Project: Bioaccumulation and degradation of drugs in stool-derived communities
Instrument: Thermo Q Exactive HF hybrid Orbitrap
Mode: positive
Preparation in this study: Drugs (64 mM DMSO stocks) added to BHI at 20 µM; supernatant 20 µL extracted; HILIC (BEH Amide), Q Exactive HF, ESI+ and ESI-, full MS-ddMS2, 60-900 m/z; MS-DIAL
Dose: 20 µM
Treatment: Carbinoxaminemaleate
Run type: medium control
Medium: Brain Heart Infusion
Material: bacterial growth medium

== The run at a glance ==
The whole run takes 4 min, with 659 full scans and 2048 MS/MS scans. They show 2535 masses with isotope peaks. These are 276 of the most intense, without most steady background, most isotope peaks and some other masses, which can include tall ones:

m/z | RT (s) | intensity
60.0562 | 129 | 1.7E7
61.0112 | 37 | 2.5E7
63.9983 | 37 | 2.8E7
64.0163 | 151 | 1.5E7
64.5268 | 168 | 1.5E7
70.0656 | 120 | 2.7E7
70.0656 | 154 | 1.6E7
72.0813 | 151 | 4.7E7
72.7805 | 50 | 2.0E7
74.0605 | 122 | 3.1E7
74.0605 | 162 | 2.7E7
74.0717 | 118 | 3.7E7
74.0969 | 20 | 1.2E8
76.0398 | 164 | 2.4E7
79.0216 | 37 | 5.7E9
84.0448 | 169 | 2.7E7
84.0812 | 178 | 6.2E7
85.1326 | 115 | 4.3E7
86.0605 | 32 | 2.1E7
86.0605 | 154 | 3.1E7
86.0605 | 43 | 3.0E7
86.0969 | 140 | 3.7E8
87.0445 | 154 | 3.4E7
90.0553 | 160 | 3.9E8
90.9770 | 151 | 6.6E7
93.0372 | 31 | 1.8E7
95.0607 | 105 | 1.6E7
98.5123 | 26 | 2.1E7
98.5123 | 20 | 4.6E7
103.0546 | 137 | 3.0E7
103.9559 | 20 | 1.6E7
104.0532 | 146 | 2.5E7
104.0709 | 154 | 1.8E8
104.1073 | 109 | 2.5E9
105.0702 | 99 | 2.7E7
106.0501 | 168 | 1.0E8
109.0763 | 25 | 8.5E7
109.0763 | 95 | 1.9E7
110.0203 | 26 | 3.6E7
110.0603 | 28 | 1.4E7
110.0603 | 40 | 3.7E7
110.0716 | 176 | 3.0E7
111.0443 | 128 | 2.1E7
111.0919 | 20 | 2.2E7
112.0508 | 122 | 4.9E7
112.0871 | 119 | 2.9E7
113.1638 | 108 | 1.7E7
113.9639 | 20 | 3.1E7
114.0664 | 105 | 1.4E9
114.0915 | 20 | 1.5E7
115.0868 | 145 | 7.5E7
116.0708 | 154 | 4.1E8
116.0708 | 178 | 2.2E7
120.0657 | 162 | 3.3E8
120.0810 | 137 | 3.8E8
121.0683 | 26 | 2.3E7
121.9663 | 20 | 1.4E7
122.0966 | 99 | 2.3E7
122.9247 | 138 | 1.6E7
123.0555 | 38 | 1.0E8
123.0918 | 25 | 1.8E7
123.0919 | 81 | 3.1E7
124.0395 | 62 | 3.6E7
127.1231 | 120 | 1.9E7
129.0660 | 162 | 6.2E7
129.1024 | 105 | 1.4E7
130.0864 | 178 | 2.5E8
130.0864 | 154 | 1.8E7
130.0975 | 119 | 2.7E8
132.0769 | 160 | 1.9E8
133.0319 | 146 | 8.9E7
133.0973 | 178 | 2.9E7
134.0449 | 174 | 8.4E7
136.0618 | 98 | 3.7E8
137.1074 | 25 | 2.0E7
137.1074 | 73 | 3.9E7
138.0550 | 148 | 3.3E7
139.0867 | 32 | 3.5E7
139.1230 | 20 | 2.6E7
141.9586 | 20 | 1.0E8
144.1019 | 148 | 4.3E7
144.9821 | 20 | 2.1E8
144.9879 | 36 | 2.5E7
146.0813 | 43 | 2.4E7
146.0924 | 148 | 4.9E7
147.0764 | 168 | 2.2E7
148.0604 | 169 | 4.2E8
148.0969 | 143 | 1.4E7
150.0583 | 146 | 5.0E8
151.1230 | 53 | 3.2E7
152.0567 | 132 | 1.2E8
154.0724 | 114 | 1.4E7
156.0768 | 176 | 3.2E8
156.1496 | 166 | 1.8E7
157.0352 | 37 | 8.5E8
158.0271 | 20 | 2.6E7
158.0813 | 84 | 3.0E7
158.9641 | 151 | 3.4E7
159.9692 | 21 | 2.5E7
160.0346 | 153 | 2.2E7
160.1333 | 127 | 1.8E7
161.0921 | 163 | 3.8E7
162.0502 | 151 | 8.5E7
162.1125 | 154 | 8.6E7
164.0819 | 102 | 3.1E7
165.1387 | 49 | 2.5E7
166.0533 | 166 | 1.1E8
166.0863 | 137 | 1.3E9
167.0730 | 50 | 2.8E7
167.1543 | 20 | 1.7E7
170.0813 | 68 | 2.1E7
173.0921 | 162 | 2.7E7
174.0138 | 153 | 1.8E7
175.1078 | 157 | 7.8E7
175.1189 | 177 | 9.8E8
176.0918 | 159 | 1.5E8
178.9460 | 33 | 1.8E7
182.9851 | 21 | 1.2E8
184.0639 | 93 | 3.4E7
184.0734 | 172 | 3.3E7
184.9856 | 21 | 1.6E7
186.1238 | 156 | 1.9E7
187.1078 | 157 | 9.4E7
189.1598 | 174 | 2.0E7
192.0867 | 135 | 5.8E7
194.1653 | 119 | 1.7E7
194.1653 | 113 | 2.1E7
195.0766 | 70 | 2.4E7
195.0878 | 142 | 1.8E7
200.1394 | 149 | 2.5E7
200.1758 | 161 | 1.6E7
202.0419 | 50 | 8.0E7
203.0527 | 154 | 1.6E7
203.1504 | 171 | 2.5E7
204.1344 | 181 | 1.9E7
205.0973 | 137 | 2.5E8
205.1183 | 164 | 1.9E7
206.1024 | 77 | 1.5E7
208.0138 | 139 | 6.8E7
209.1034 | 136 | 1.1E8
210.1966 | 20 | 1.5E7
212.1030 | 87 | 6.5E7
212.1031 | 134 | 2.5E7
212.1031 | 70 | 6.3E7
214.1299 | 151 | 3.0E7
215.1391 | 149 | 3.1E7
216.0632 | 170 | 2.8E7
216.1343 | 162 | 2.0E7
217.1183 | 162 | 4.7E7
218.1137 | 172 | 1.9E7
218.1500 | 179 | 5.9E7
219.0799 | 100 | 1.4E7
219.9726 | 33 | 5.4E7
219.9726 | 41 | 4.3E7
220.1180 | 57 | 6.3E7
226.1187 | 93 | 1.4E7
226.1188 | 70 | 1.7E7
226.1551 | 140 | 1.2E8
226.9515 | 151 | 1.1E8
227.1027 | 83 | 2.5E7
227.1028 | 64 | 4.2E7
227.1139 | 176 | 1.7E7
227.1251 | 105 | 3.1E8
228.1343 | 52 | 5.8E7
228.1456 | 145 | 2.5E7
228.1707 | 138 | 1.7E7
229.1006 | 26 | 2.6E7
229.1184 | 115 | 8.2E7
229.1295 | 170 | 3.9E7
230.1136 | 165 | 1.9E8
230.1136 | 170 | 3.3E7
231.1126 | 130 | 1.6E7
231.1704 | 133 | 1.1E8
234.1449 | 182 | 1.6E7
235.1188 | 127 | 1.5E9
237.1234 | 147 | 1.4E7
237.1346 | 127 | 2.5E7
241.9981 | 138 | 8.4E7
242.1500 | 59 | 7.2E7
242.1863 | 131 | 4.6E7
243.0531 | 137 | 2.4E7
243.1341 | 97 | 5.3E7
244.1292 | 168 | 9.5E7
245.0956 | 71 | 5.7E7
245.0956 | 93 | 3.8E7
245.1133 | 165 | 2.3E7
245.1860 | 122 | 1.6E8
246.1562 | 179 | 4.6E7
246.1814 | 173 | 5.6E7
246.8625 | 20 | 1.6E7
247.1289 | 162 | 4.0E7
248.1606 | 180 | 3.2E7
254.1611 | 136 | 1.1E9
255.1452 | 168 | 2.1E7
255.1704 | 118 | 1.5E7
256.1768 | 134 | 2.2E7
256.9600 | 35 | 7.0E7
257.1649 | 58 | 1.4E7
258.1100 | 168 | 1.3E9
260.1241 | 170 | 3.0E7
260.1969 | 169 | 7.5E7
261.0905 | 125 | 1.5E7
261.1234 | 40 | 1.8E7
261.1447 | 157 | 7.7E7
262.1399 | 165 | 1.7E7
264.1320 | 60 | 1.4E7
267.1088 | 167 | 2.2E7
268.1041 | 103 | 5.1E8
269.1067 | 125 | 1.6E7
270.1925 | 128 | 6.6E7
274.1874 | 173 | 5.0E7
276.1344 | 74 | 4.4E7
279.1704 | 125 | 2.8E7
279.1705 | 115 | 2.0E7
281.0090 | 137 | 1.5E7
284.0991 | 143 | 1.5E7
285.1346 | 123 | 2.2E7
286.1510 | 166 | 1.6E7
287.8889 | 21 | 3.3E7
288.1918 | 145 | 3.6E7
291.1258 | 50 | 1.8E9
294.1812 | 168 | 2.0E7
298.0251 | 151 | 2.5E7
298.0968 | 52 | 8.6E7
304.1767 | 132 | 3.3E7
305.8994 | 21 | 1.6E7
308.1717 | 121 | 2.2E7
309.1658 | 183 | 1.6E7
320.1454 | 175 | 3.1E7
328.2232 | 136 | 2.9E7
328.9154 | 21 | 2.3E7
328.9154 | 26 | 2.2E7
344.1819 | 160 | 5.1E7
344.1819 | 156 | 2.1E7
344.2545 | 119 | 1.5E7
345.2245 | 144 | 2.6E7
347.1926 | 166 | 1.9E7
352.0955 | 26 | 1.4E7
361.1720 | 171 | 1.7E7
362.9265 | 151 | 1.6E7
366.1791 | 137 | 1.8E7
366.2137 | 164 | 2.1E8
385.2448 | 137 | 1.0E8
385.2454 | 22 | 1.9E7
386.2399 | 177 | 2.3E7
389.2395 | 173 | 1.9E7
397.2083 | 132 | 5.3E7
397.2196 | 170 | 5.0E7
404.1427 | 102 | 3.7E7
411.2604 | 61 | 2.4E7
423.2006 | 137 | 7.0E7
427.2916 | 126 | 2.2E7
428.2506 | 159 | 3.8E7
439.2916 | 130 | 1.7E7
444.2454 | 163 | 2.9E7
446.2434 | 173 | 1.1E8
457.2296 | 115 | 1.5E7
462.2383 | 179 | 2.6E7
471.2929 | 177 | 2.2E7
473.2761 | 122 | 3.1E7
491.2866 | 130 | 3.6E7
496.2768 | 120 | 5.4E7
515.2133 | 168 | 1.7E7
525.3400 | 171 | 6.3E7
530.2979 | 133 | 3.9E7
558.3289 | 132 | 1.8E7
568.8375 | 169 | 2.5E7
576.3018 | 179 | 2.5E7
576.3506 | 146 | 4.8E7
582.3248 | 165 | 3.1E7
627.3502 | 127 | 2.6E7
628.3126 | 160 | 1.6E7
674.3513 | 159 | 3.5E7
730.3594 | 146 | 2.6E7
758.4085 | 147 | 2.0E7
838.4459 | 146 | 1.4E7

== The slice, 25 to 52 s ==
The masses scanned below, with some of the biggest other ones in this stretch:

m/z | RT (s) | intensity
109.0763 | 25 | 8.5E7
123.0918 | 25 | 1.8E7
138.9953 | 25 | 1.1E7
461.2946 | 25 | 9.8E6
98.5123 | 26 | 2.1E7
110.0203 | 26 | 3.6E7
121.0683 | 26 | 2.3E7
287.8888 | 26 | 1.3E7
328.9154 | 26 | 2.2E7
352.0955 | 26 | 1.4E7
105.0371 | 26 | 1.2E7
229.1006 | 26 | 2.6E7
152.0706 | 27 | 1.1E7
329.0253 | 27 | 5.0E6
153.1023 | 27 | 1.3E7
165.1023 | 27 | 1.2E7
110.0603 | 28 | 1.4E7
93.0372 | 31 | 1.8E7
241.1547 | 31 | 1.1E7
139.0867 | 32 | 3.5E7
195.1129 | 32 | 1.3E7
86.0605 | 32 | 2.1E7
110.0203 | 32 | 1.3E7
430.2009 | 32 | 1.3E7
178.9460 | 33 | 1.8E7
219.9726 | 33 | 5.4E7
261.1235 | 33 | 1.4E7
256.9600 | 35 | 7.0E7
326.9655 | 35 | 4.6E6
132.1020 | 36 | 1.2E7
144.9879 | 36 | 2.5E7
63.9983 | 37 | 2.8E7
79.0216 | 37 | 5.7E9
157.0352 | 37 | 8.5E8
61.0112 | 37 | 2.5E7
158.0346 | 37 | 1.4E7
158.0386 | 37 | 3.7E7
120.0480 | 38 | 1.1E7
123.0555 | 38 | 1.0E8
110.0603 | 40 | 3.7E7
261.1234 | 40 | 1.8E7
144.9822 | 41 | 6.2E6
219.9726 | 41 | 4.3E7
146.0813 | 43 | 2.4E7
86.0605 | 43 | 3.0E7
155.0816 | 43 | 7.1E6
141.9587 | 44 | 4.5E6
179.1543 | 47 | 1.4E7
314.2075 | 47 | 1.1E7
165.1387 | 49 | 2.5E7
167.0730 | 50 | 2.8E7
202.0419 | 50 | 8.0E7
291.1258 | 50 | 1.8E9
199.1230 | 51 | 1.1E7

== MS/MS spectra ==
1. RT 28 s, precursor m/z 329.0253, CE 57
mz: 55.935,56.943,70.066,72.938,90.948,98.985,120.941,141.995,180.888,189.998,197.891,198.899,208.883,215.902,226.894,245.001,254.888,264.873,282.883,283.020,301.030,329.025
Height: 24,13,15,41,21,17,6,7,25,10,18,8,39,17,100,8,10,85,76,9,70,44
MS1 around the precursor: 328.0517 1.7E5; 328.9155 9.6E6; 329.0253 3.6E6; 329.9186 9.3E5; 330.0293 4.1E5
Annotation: Reads as inorganic or metal-containing ion. Estimated probability 0.80. The spectrum may be mixed.

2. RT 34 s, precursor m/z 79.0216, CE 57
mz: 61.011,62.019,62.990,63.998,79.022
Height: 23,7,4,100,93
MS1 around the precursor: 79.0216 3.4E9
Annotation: Mass differences fit H2O to 61.011. Assigned product ions: 62.990 CH3OS+, 61.011 C2H5S+. C2H6OS, seen as [M+H]+; assigned to Dimethyl sulfoxide, C[S+](C)[O-]. Estimated probability 0.90.
Possible structures for C2H6OS [M+H]+ (probability):
- 0.90 Dimethyl sulfoxide, C[S+](C)[O-]
- 0.10 not listed

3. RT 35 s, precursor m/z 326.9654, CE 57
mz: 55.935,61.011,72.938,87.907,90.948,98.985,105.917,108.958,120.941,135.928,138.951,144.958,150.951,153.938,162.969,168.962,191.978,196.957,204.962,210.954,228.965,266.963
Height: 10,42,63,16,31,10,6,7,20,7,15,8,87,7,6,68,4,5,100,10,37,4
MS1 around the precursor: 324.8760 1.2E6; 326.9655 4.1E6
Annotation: Reads as inorganic or metal-containing ion. Estimated probability 0.80.

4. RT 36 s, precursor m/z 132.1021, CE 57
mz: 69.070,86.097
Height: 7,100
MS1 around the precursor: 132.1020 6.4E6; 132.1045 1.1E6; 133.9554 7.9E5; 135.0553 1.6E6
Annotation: Mass differences fit CH2O2 to 86.097. Assigned product ions: 86.097 C5H12N+, 69.070 C5H9+. [M+H]+ of C6H13NO2; a weak lead is Isoleucine, CCC(C)C(N)C(=O)O or something close to it. Estimated probability 0.53. Likely class: Carboxylic acids and derivatives.

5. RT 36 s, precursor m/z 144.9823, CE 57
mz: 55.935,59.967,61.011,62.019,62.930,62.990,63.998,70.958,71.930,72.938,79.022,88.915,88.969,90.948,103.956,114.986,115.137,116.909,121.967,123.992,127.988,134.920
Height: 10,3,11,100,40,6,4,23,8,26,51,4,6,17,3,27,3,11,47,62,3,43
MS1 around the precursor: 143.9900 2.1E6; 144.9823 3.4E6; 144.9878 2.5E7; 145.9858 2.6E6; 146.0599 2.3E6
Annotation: Reads as inorganic or metal-containing ion. This scan alone may not settle the call. Estimated probability 0.78. The spectrum may be mixed.

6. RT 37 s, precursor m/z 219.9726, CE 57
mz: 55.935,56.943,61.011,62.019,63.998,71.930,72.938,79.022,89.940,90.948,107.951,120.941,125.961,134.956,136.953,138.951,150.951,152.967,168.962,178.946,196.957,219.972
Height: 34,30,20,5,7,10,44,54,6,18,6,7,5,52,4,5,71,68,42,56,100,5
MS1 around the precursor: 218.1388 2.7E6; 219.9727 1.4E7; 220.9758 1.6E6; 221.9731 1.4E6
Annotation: Reads as inorganic or metal-containing ion. Estimated probability 0.80.

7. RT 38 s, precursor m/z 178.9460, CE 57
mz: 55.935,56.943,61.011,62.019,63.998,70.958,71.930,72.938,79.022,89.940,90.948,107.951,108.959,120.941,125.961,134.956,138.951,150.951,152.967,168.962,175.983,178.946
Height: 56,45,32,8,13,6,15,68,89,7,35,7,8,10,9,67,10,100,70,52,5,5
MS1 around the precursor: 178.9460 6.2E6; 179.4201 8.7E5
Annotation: Reads as inorganic or metal-containing ion. Estimated probability 0.80.

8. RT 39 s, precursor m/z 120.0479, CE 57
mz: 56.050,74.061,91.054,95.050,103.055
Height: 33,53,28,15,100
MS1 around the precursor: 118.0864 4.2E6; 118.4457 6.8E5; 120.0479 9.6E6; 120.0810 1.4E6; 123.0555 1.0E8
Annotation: Composition C4H10NOS+; not identified further. Another ion of the same compound would help confirm this.

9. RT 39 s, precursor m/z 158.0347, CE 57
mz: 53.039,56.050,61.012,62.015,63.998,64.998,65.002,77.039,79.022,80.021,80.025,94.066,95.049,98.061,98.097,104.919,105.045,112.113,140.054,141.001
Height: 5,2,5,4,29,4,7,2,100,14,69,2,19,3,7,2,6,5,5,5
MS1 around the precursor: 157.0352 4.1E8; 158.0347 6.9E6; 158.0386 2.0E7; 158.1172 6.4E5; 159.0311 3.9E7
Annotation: Small ions: 105.045 C6H5N2+, 95.049 C6H7O+. The spectrum may be mixed.

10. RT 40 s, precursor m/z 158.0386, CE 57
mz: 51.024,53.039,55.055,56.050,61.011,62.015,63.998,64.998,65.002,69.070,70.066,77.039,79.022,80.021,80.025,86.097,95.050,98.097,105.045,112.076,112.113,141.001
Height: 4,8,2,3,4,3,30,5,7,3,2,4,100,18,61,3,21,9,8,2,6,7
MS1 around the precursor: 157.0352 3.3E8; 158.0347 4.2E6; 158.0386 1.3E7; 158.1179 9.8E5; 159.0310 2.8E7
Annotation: Composition C4H13O2S2+; not identified further. The selected precursor is its M+1 isotope peak. Estimated probability 0.96.

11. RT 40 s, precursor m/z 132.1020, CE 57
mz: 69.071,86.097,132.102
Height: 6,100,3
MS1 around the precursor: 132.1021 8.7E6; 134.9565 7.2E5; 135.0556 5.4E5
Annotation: Mass differences fit CH2O2 to 86.097. Assigned ions: 86.097 C5H12N+, 69.071 C5H9+. Likely formula C6H13NO2 ([M+H]+, ion C6H14NO2+). Estimated probability 0.86. Likely class: Carboxylic acids and derivatives.

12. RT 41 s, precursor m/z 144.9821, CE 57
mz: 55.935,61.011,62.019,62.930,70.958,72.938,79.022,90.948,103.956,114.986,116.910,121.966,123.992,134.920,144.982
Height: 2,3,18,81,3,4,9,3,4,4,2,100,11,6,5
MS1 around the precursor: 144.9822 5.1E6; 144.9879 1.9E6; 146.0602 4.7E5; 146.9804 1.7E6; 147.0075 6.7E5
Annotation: Reads as inorganic or metal-containing ion. Estimated probability 0.80.

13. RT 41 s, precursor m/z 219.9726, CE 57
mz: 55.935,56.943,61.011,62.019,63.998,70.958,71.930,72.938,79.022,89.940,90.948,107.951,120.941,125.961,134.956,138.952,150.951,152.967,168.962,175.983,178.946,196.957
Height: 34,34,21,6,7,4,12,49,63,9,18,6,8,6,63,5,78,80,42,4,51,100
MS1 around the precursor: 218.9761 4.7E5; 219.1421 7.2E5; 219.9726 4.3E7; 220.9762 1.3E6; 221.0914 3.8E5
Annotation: Reads as inorganic or metal-containing ion. Estimated probability 0.80.

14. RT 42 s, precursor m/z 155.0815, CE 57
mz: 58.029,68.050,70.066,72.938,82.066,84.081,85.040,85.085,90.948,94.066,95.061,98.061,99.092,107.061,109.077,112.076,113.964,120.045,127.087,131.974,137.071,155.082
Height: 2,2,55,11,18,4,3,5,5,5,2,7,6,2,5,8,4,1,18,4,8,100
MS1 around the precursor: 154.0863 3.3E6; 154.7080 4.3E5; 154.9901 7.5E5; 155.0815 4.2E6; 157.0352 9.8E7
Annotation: Mass differences fit H2O to 137.071, CO to 127.087, HNCO to 112.076. [M+H]+ of C7H10N2O2; probably Cyclo-prolylglycine, O=C1NCC(=O)N2CCCC12 or a near isomer. Estimated probability 0.79.

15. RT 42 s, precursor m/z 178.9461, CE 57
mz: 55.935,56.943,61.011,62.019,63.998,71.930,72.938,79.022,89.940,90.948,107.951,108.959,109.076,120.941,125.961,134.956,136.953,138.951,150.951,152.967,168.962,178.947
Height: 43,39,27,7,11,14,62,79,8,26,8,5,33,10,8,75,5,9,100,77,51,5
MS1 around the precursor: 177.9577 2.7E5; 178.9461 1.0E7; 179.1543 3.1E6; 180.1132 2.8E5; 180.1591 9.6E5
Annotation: Reads as inorganic or metal-containing ion. Estimated probability 0.80.

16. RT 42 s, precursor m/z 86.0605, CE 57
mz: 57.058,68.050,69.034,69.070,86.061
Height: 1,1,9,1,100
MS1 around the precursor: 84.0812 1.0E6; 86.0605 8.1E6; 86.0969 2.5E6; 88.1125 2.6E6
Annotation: Mass differences fit NH3 to 69.034, H2O to 68.050. Fragment formulas: 69.034 C4H5O+, 68.050 C4H6N+. [M+H]+ of C4H7NO; a weak lead is 2-Pyrrolidinone, OC1=NCCC1 or something close to it. Estimated probability 0.66.
Possible structures (probability):
- 0.44 2-Pyrrolidinone, OC1=NCCC1 as [M+H]+
- 0.05 gamma-Aminobutyric acid, NCCCC(=O)O as [M+H-H2O]+
- 0.51 not listed

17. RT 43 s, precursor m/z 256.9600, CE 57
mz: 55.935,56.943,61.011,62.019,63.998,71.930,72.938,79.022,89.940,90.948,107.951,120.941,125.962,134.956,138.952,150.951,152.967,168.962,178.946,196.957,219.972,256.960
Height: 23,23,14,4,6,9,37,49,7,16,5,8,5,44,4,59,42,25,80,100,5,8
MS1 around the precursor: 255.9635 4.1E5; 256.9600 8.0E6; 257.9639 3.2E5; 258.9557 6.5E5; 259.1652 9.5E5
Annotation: Reads as inorganic or metal-containing ion. Estimated probability 0.80.

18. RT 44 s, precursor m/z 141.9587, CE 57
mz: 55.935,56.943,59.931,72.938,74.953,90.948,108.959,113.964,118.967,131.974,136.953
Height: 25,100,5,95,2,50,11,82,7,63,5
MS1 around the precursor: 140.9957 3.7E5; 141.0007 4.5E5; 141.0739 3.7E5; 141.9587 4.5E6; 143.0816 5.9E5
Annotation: Reads as inorganic or metal-containing ion. Estimated probability 0.80.

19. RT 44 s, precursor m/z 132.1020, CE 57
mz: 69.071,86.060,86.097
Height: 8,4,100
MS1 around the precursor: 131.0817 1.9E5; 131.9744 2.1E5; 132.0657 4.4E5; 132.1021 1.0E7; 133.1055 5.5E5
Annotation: Mass differences fit CH2O2 to 86.097. Fragment formulas: 86.097 C5H12N+, 69.071 C5H9+. [M+H]+ of C6H13NO2; a weak lead is Isoleucine, CCC(C)C(N)C(=O)O or something close to it. Estimated probability 0.53. Likely class: Carboxylic acids and derivatives.

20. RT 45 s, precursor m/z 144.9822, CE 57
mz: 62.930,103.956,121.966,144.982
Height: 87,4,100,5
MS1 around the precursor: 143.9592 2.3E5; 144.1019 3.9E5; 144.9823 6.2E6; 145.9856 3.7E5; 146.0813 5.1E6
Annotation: Reads as inorganic or metal-containing ion. Estimated probability 0.80.

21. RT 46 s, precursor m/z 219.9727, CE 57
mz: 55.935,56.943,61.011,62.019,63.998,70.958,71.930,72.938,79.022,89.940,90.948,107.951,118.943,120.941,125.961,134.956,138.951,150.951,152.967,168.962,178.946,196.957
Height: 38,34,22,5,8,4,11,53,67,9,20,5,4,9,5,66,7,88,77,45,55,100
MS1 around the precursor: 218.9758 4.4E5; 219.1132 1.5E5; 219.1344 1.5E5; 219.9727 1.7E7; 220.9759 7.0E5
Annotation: Reads as inorganic or metal-containing ion. Estimated probability 0.80.

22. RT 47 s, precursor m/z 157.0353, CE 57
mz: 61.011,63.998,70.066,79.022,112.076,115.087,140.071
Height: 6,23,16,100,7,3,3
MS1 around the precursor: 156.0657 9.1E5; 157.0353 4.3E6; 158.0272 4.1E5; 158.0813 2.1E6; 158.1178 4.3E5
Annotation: This mass peaks at the same time as that of scan 2, and the two masses fit one molecule, C2H6OS, as [M+H]+ there and [2M+H]+ here. Going by this scan only: Possibly a dimer of the ion at 79.022.

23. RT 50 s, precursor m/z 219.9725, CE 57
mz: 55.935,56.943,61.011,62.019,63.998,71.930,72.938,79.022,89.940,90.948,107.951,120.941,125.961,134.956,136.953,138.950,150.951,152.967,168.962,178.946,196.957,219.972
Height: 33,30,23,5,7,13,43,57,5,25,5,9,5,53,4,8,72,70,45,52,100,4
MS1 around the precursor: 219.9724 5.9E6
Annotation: Reads as inorganic or metal-containing ion. Estimated probability 0.80.

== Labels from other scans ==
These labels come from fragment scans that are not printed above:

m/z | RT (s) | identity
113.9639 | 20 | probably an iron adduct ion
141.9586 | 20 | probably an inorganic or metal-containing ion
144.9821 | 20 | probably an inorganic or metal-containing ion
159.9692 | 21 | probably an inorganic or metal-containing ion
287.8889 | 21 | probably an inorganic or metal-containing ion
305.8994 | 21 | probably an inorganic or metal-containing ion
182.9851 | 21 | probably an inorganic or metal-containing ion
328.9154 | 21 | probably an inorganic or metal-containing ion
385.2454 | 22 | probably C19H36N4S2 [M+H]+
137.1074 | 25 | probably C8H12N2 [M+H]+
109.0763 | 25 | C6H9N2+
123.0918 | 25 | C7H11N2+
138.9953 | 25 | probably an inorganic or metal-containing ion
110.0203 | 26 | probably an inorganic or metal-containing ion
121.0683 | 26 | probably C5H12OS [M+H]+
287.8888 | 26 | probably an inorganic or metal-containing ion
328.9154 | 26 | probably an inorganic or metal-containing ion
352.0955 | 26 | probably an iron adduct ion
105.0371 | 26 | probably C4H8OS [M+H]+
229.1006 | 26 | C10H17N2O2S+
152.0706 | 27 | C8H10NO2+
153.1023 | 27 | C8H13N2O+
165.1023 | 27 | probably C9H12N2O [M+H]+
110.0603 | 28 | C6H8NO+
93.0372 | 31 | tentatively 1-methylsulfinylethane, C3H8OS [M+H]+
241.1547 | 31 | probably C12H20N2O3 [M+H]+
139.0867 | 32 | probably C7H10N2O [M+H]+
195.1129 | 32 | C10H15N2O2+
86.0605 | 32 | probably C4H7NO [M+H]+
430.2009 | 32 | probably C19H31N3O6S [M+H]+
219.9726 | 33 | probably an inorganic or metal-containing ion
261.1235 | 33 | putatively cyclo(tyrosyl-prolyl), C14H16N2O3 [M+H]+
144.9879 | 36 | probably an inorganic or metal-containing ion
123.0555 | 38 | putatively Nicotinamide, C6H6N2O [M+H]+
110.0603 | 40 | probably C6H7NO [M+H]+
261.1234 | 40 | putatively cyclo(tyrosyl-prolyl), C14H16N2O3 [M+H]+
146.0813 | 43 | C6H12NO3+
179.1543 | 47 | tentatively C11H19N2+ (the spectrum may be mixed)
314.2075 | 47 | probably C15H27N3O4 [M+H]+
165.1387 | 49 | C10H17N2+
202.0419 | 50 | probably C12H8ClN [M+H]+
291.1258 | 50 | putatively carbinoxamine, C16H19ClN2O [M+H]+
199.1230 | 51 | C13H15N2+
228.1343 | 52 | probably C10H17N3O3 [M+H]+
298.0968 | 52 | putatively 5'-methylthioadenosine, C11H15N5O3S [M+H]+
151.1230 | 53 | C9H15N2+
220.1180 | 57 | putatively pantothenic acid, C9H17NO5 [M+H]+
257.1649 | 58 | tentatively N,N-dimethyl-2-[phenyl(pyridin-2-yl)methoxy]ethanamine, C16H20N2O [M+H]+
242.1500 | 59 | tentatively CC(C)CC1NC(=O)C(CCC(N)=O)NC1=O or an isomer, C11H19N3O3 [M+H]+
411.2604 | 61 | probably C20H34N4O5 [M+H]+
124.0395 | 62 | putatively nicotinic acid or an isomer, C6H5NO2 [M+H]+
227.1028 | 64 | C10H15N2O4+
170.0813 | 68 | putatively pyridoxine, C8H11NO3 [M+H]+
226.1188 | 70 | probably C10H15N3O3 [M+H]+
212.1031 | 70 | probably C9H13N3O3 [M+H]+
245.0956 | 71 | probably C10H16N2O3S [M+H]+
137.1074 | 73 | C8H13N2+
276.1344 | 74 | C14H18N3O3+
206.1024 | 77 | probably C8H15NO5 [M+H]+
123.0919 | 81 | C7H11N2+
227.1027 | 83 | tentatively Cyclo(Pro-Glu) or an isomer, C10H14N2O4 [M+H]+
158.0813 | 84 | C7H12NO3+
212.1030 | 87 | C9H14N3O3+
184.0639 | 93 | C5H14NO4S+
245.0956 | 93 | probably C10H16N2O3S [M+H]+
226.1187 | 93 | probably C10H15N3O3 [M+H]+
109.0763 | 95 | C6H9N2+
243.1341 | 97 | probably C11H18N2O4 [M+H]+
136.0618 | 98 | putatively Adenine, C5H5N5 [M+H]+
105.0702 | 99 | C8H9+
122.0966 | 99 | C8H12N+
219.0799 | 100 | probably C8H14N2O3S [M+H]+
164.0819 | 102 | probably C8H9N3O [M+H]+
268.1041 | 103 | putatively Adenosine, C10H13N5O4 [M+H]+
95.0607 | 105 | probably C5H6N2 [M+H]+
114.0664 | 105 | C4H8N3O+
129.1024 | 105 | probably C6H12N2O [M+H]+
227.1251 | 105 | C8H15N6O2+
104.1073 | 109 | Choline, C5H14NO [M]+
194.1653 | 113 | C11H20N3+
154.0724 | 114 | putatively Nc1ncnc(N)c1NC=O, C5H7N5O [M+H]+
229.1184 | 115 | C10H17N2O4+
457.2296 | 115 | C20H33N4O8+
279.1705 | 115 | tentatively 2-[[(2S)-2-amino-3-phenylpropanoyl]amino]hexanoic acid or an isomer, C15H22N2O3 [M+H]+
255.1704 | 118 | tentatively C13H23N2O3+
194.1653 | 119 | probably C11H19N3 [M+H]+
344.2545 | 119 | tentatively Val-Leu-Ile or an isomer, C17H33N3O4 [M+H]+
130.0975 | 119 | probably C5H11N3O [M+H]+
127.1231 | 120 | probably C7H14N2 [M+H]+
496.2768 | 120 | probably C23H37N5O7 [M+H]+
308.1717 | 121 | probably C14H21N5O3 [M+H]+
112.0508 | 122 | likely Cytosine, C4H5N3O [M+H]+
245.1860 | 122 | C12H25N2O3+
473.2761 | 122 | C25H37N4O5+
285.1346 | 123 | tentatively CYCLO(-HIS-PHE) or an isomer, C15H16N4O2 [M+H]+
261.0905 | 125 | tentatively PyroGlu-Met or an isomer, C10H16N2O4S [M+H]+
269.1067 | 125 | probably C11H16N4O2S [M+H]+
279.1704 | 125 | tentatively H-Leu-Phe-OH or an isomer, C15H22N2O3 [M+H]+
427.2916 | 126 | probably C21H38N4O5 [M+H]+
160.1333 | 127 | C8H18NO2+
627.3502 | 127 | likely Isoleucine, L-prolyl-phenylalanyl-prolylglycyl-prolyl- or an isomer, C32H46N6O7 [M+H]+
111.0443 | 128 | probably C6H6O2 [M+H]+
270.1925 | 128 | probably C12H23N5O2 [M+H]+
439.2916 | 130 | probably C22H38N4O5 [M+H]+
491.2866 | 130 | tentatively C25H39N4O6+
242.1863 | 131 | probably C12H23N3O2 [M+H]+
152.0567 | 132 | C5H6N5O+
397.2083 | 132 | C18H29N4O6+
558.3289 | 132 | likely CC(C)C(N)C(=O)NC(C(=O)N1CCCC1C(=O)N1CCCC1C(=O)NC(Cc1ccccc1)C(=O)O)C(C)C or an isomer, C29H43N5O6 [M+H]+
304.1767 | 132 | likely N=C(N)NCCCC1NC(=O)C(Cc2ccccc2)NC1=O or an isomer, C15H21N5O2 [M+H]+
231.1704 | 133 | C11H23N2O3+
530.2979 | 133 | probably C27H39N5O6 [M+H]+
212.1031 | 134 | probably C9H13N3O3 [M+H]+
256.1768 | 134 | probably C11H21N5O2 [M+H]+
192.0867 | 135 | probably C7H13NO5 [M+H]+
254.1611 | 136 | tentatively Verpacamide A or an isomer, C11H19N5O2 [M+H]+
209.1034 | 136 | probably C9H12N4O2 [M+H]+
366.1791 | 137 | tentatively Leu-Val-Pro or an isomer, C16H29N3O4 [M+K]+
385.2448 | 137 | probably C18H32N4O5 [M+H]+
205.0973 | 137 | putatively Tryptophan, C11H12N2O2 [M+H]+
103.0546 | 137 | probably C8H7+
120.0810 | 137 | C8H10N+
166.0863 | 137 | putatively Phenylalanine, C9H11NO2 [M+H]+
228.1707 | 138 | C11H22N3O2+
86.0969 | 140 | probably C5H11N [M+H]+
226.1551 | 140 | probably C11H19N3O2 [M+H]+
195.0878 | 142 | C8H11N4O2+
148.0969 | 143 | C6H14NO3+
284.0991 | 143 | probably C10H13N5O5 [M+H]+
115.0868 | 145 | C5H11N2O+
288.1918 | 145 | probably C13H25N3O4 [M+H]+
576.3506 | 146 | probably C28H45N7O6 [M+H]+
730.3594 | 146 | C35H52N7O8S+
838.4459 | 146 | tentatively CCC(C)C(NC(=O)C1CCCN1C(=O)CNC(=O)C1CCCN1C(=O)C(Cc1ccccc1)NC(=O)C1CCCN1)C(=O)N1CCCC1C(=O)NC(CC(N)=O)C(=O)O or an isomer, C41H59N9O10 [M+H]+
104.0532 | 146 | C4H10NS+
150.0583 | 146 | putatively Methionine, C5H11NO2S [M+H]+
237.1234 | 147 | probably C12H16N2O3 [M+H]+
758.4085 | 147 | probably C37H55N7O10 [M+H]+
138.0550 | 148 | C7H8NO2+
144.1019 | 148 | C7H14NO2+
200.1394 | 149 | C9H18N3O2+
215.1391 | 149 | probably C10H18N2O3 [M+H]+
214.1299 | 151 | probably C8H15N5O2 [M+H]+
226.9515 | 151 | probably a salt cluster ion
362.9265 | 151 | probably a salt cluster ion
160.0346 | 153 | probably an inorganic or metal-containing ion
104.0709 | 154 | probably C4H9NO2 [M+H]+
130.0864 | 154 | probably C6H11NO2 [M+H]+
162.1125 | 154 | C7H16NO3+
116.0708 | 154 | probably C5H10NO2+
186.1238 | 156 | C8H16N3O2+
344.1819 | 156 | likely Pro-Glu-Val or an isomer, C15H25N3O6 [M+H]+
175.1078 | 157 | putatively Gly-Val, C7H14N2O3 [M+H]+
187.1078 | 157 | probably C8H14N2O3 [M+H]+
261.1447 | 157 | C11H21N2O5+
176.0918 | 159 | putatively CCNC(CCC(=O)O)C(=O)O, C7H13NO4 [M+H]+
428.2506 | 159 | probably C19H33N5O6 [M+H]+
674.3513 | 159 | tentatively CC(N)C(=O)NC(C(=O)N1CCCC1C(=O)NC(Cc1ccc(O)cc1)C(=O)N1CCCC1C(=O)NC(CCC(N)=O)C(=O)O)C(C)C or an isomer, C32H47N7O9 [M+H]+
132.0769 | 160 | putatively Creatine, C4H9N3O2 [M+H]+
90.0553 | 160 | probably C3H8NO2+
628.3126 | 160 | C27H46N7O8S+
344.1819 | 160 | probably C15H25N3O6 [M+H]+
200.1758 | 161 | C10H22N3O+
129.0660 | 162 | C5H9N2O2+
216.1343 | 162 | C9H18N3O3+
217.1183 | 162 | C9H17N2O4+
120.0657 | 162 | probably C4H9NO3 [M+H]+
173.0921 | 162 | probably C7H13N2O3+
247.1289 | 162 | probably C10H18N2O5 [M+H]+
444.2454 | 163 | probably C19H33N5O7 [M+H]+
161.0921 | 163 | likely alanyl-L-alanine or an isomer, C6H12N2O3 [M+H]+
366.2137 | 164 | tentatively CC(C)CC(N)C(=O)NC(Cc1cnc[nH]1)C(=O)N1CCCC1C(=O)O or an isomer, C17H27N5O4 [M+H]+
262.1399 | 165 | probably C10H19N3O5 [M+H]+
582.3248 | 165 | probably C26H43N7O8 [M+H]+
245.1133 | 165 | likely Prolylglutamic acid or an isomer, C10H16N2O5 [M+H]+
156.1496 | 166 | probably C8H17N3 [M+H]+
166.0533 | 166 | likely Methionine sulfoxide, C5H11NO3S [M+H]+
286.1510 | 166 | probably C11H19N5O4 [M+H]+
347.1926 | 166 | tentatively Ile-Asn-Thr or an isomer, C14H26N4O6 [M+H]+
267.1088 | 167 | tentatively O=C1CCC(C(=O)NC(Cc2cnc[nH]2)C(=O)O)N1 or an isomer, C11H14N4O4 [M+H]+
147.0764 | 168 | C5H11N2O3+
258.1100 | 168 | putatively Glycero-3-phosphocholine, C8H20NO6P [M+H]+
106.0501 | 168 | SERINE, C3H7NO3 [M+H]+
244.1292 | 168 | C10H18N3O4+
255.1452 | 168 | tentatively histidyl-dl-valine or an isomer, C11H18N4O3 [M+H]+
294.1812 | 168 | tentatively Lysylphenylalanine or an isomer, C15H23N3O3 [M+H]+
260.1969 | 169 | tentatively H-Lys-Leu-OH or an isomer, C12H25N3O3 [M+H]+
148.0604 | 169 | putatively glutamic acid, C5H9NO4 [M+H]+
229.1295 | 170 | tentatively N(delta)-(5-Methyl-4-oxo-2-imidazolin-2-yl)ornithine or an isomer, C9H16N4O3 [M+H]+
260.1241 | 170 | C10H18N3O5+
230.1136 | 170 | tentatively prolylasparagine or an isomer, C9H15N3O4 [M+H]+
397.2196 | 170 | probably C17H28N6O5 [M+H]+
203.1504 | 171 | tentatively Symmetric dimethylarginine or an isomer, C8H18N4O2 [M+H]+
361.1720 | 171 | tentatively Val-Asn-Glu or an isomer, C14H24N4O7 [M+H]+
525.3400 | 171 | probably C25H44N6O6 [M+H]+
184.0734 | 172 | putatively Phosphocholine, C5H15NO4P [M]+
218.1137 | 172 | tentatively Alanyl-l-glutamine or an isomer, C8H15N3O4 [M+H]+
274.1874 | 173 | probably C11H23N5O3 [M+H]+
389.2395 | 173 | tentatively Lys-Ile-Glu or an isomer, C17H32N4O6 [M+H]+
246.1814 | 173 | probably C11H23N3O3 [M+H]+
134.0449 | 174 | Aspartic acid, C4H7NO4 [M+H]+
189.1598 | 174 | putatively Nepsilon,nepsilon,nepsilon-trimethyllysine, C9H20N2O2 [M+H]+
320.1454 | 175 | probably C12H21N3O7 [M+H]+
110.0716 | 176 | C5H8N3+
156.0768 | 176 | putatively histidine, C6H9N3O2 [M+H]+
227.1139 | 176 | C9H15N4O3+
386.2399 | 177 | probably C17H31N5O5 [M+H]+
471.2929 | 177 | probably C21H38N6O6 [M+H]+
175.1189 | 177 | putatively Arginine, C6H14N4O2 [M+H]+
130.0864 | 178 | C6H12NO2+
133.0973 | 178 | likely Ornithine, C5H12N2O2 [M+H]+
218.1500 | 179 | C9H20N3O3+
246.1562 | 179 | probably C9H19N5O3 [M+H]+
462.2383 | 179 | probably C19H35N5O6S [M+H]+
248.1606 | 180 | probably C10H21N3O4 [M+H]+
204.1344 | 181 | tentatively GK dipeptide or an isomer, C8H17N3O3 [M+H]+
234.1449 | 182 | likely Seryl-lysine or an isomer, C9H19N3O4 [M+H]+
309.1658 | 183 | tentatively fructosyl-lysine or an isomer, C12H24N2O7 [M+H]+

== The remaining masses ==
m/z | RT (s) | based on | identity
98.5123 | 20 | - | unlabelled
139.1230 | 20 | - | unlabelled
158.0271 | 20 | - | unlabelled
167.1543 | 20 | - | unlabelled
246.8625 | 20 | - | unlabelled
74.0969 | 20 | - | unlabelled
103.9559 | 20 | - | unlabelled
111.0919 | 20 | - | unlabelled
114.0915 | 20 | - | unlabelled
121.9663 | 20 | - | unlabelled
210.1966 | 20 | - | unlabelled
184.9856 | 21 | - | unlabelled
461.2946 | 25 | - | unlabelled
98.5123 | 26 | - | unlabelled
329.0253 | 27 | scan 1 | probably an inorganic or metal-containing ion
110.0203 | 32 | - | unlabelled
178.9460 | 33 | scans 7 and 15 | probably an inorganic or metal-containing ion
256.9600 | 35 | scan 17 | probably an inorganic or metal-containing ion
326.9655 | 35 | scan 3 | probably an inorganic or metal-containing ion
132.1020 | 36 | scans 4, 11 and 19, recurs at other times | tentatively Isoleucine or an isomer, C6H13NO2 [M+H]+ (perhaps background, or a peak's tail)
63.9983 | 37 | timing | probably an in-source fragment of the molecule that gives 79.0216 (Dimethyl sulfoxide), usually a lab contaminant
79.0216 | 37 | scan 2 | Dimethyl sulfoxide, C2H6OS [M+H]+, usually a lab contaminant
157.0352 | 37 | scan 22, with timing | probably [2M+H]+ of the molecule that gives 79.0216 (Dimethyl sulfoxide), usually a lab contaminant
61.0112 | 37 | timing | probably [M+H-H2O]+ of the molecule that gives 79.0216 (Dimethyl sulfoxide), usually a lab contaminant
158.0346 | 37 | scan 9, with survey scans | probably an isotope peak of 157.0352
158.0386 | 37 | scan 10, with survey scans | probably an isotope peak of 157.0352
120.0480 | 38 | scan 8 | probably C4H10NOS+
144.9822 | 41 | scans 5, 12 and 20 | probably an inorganic or metal-containing ion
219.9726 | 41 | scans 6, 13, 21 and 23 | probably an inorganic or metal-containing ion
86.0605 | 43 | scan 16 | tentatively 2-Pyrrolidinone or an isomer, C4H7NO [M+H]+
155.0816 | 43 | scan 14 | likely Cyclo-prolylglycine or an isomer, C7H10N2O2 [M+H]+
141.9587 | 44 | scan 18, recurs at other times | probably an inorganic or metal-containing ion (perhaps background, or a peak's tail)
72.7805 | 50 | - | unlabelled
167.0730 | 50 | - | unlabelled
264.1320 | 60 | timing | probably [M+Na]+ of the molecule that gives 242.1500 (tentatively CC(C)CC1NC(=O)C(CCC(N)=O)NC1=O or an isomer)
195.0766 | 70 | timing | probably [M+H-NH3]+ of the molecule that gives 212.1031 (C9H13N3O3)
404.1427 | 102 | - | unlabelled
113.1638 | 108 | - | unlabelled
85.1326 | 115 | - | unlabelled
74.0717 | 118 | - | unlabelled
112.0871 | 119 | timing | probably [M+H-H2O]+ of the molecule that gives 130.0975 (C5H11N3O)
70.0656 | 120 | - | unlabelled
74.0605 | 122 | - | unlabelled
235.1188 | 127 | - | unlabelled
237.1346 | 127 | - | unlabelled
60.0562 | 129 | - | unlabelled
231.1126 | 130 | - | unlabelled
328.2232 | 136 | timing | probably [M+H]+ of the molecule that gives 366.1791 (tentatively Leu-Val-Pro or an isomer)
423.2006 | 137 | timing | probably [M+K]+ of the molecule that gives 385.2448 (C18H32N4O5)
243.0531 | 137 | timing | probably [M+K]+ of the molecule that gives 205.0973 (putatively Tryptophan)
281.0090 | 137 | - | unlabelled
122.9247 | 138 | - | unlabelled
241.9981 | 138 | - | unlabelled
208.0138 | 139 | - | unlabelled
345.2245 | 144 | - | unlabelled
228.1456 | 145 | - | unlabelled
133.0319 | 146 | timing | probably [M+H-NH3]+ of the molecule that gives 150.0583 (putatively Methionine)
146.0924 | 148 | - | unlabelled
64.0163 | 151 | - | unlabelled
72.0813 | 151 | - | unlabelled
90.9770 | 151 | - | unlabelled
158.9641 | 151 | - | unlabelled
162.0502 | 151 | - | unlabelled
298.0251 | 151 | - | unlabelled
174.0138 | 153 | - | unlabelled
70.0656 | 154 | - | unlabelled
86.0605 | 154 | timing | probably [M+H-H2O]+ of the molecule that gives 104.0709 (C4H9NO2)
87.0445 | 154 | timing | probably [M+H-NH3]+ of the molecule that gives 104.0709 (C4H9NO2)
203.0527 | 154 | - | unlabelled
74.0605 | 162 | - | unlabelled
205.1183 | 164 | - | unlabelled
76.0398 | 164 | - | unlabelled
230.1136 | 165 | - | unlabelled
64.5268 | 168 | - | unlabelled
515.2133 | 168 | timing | probably [2M+H]+ of the molecule that gives 258.1100 (putatively Glycero-3-phosphocholine)
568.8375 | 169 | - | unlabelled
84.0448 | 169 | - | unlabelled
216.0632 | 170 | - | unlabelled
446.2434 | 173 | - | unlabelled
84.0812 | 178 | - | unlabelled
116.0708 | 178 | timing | probably [M+H-NH3]+ of the molecule that gives 133.0973 (likely Ornithine)
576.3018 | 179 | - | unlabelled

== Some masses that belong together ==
- At 37 s, 4 masses probably come from one molecule, Dimethyl sulfoxide (C2H6OS), usually a lab contaminant: 79.0216 [M+H]+, 61.0112 [M+H-H2O]+, 157.0352 [2M+H]+ and 63.9983 fragment.
- At 59 s, 2 masses probably come from one molecule, tentatively CC(C)CC1NC(=O)C(CCC(N)=O)NC1=O or an isomer (C11H19N3O3): 242.1500 [M+H]+ and 264.1320 [M+Na]+.
- At 70 s, 2 masses probably come from one molecule, C9H13N3O3: 212.1031 [M+H]+ and 195.0766 [M+H-NH3]+.
- At 119 s, 2 masses probably come from one molecule, C5H11N3O: 130.0975 [M+H]+ and 112.0871 [M+H-H2O]+.
- At 137 s, 2 masses probably come from one molecule, tentatively Leu-Val-Pro or an isomer (C16H29N3O4): 366.1791 [M+K]+ and 328.2232 [M+H]+.
- At 137 s, 2 masses probably come from one molecule, C18H32N4O5: 385.2448 [M+H]+ and 423.2006 [M+K]+.
- At 137 s, 2 masses probably come from one molecule, putatively Tryptophan (C11H12N2O2): 205.0973 [M+H]+ and 243.0531 [M+K]+.
- At 146 s, 2 masses probably come from one molecule, putatively Methionine (C5H11NO2S): 150.0583 [M+H]+ and 133.0319 [M+H-NH3]+.
- At 154 s, 3 masses probably come from one molecule, C4H9NO2: 104.0709 [M+H]+, 86.0605 [M+H-H2O]+ and 87.0445 [M+H-NH3]+.
- At 168 s, 2 masses probably come from one molecule, putatively Glycero-3-phosphocholine (C8H20NO6P): 258.1100 [M+H]+ and 515.2133 [2M+H]+.
- At 178 s, 2 masses probably come from one molecule, likely Ornithine (C5H12N2O2): 133.0973 [M+H]+ and 116.0708 [M+H-NH3]+.